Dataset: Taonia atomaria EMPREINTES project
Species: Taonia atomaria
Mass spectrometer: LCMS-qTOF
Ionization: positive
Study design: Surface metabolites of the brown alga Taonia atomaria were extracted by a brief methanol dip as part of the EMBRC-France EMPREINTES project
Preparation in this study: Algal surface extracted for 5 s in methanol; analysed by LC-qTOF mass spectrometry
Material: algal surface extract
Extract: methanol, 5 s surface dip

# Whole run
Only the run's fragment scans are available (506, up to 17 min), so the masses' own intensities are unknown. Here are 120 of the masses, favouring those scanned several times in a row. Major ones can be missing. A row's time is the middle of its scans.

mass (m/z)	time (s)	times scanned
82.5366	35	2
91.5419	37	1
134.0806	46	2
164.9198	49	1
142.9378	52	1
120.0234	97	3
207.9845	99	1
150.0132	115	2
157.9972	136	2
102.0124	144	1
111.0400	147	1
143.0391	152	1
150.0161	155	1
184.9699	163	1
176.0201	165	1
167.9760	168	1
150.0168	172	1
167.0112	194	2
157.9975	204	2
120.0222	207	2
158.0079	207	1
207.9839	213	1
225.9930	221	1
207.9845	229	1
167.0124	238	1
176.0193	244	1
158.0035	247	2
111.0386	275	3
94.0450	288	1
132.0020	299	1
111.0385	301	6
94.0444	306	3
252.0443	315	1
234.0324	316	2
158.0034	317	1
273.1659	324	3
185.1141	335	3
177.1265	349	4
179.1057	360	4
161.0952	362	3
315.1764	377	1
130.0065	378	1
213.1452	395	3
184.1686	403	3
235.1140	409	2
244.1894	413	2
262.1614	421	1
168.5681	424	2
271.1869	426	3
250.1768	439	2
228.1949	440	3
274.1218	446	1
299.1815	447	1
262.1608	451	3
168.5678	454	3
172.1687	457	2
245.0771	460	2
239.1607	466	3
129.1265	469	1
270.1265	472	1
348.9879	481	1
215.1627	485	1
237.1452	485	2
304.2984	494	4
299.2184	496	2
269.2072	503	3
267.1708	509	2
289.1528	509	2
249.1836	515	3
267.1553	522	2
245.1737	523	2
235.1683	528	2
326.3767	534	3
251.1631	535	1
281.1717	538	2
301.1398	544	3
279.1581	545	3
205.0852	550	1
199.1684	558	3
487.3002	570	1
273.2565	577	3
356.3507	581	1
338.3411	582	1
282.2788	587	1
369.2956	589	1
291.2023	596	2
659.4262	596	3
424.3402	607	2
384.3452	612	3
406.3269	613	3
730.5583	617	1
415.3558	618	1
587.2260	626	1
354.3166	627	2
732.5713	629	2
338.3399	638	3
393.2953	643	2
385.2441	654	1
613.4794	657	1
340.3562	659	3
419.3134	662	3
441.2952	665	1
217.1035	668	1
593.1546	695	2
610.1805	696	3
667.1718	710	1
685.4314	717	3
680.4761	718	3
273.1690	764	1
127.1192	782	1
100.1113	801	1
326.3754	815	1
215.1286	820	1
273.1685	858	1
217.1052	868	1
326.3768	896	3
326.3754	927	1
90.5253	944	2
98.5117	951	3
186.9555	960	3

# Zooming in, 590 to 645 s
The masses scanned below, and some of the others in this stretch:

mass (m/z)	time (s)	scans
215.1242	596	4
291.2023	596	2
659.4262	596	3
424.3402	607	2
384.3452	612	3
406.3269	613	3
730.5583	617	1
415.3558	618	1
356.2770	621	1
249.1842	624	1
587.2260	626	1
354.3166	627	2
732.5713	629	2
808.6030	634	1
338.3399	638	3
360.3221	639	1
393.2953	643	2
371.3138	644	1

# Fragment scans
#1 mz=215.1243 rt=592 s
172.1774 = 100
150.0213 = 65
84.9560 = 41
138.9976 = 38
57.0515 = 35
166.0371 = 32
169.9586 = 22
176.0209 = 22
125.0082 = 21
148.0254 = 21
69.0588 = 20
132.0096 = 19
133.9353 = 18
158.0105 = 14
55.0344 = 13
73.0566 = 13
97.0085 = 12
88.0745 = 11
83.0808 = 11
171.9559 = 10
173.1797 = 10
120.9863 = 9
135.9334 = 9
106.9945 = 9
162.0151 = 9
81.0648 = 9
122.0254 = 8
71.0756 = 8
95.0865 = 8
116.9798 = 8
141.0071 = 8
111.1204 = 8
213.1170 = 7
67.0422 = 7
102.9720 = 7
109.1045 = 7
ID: Unknown.

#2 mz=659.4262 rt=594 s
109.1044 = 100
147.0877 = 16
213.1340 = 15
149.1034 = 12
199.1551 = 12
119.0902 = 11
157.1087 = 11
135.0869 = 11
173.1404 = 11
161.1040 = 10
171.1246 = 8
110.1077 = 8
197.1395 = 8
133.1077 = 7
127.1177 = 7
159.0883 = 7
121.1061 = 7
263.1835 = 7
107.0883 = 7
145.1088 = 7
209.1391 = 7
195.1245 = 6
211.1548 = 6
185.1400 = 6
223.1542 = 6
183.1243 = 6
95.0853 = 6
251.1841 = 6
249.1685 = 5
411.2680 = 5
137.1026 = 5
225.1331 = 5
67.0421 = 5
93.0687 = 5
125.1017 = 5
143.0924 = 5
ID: Ion formula C42H59O6+; adduct and structure open. This scan alone may not settle the call. Some main peaks are unassigned, so the spectrum may be mixed.

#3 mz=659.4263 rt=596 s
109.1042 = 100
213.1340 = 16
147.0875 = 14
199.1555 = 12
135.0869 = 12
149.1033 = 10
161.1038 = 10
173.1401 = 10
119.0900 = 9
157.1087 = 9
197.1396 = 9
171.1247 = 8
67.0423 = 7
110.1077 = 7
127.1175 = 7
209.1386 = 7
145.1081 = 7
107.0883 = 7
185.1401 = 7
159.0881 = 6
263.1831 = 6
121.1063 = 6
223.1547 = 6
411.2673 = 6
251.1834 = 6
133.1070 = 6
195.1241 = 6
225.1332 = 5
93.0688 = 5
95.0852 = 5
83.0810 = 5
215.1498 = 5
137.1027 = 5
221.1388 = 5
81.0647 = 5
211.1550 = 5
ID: Ion formula C42H59O6+; adduct and structure open. This scan alone may not settle the call. Some main peaks are unassigned, so the spectrum may be mixed.

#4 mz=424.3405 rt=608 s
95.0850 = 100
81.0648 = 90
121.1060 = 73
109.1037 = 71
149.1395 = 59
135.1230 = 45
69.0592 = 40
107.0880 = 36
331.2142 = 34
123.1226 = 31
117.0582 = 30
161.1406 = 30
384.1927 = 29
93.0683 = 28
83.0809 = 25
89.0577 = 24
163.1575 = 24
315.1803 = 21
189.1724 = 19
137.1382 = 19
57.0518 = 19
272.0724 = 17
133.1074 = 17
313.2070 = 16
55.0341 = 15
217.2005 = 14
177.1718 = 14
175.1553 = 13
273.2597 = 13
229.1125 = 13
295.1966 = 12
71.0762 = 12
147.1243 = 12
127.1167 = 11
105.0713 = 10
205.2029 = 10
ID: Ion formula C25H46NO4+; adduct and structure open. Some main peaks are unassigned, so the spectrum may be mixed.

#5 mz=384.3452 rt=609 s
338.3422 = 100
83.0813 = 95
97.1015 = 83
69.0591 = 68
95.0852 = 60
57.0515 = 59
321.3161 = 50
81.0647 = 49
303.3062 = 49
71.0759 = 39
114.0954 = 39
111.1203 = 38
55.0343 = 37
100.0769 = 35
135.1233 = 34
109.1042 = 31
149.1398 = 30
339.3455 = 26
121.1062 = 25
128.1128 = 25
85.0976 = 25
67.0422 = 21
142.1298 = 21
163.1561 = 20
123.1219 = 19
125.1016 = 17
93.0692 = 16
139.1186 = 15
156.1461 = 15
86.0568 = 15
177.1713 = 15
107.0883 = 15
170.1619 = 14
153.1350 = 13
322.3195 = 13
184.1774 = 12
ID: Ion formula C23H46NO3+; adduct and structure open. Some main peaks are unassigned, so the spectrum may be mixed.

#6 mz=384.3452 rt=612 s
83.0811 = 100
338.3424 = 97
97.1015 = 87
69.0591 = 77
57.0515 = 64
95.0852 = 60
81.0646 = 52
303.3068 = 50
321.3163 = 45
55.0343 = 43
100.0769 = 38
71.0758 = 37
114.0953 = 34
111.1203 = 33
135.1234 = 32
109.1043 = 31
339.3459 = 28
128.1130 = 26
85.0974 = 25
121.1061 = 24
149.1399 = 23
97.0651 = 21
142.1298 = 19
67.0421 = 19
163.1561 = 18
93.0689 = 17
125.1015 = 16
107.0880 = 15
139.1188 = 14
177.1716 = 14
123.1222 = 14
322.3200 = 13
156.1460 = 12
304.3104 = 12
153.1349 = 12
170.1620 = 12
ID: Ion formula C23H46NO3+; adduct and structure open. Some main peaks are unassigned, so the spectrum may be mixed.

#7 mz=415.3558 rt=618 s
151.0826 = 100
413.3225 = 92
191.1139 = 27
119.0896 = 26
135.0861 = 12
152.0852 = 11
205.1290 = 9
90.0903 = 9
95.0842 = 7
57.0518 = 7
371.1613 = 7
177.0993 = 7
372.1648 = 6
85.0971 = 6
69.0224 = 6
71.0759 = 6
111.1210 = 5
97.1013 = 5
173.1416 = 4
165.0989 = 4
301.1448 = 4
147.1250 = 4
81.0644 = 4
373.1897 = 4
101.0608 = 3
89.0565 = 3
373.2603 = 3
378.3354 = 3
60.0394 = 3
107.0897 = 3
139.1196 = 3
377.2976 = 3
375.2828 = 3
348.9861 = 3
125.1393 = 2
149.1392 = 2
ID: Best ion formula, uncertain: C28H47O2+. This scan alone may not settle the call. Some main peaks are unassigned, so the spectrum may be mixed.

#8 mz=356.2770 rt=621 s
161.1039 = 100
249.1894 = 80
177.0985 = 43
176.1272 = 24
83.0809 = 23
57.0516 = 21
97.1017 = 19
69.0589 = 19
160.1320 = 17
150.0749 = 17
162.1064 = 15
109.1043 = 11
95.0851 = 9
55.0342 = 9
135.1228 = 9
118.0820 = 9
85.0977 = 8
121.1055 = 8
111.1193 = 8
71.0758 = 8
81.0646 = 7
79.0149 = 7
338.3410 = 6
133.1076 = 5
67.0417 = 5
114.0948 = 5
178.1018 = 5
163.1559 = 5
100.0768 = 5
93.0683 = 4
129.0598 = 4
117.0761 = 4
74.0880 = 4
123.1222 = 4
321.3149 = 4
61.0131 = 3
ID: Best ion formula, uncertain: C20H38NO4+. This scan alone may not settle the call.
Assigned peaks:
- 95.0851: C7H11+
- 97.1017: C7H13+
- 160.1320: C8H18NO2+
- 176.1272: C8H18NO3+

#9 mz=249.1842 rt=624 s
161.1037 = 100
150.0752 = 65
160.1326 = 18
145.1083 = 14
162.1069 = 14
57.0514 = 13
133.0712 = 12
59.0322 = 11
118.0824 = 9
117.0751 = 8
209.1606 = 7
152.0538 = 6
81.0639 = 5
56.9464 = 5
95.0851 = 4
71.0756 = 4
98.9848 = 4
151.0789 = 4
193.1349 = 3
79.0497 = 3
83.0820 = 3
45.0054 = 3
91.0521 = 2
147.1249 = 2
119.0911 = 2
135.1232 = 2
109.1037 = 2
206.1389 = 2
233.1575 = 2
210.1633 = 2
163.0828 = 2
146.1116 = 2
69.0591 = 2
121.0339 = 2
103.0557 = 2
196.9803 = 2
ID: Best ion formula, uncertain: C16H25O2+. This scan alone may not settle the call. Some main peaks are unassigned, so the spectrum may be mixed.

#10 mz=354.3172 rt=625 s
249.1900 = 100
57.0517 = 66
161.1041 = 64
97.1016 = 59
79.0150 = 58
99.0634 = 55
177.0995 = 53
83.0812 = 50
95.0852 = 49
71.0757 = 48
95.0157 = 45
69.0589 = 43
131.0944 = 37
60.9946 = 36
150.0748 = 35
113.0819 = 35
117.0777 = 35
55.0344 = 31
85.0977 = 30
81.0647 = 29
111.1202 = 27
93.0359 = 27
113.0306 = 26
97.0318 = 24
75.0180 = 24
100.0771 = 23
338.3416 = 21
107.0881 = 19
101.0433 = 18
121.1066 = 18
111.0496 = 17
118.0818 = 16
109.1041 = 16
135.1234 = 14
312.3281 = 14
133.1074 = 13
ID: By mass alone: 97.1016 C7H13+, 95.0852 C7H11+.

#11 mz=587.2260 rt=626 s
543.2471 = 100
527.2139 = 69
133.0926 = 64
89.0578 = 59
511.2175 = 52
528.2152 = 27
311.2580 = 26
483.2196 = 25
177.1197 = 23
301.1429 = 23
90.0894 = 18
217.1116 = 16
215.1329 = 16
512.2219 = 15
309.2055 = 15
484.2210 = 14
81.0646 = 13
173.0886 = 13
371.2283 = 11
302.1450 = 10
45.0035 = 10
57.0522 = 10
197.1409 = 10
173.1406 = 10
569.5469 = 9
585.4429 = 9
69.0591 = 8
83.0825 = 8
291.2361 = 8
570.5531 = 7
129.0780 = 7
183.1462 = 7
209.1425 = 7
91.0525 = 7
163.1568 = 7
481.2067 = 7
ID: By mass alone: 163.1568 C6H19N4O+.

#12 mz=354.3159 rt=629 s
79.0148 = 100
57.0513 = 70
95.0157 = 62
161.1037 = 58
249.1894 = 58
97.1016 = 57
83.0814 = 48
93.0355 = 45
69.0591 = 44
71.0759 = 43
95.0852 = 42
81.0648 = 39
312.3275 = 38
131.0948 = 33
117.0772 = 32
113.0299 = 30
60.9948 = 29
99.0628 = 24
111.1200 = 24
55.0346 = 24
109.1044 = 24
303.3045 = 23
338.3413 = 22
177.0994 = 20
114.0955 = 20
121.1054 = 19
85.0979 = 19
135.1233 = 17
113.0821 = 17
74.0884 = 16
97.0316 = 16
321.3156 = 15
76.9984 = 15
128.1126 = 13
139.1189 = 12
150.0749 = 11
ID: By mass alone: 97.1016 C7H13+, 95.0852 C7H11+.

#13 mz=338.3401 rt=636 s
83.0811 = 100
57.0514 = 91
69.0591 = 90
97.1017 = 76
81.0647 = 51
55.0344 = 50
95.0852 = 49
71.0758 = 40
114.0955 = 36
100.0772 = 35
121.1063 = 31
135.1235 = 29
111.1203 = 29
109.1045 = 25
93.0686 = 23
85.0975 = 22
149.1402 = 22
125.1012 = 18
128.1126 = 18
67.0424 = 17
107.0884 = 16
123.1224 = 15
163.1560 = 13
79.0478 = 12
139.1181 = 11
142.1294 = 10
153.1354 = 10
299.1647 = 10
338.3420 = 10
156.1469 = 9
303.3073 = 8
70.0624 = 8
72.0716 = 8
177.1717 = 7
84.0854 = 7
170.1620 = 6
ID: Ion formula C22H44NO+; adduct and structure open. Some main peaks are unassigned, so the spectrum may be mixed.

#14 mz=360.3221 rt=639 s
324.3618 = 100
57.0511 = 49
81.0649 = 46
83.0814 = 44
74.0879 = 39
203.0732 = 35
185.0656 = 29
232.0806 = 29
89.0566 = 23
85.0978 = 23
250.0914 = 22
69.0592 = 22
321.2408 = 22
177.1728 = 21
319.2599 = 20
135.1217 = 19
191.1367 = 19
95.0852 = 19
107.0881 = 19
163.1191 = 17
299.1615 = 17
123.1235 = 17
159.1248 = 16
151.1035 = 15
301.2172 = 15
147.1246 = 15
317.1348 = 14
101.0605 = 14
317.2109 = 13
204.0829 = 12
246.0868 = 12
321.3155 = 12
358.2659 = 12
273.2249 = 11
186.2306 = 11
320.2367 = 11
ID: Ion formula C22H43NNaO+; adduct and structure open. This ion alone may not settle the call. Some main peaks are unassigned, so the spectrum may be mixed.

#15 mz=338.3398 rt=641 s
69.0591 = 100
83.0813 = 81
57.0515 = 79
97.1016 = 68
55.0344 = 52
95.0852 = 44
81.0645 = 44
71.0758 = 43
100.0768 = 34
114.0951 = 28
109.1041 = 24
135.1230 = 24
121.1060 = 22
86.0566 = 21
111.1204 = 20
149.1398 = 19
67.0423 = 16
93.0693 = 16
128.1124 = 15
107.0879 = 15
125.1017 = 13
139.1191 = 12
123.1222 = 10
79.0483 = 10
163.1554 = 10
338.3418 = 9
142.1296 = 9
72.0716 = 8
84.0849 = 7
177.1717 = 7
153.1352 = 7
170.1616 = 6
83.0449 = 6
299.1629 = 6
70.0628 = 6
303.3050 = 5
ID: Best ion formula, uncertain: C22H44NO+. Some main peaks are unassigned, so the spectrum may be mixed.

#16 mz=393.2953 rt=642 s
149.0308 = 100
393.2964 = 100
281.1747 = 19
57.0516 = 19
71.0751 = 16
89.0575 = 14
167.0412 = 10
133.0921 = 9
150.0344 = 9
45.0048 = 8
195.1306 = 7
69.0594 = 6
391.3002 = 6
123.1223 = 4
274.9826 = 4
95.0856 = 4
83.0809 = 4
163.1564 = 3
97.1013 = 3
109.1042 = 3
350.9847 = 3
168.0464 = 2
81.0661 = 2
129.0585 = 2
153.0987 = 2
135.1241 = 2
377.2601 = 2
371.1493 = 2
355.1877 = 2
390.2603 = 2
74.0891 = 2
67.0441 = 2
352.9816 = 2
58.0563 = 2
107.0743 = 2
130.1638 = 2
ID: Best ion formula, uncertain: C22H42NaO4+. This scan alone may not settle the call. Some main peaks are unassigned, so the spectrum may be mixed.

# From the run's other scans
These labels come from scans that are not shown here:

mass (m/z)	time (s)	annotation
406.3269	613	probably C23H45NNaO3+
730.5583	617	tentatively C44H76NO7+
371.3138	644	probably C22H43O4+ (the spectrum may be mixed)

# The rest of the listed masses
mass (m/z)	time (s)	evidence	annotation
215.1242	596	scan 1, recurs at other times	unassigned (perhaps background, or a peak's tail)
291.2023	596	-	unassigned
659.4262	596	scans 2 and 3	probably C42H59O6+ (the spectrum may be mixed)
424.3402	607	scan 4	probably C25H46NO4+ (the spectrum may be mixed)
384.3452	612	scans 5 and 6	probably C23H46NO3+ (the spectrum may be mixed)
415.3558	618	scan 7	tentatively C28H47O2+ (the spectrum may be mixed)
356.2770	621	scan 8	tentatively C20H38NO4+
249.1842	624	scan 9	tentatively C16H25O2+ (the spectrum may be mixed)
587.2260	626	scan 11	unassigned
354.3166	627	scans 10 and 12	unassigned
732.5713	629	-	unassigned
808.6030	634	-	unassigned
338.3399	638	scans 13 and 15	probably C22H44NO+ (the spectrum may be mixed)
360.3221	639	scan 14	probably C22H43NNaO+ (the spectrum may be mixed)
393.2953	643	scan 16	tentatively C22H42NaO4+ (the spectrum may be mixed)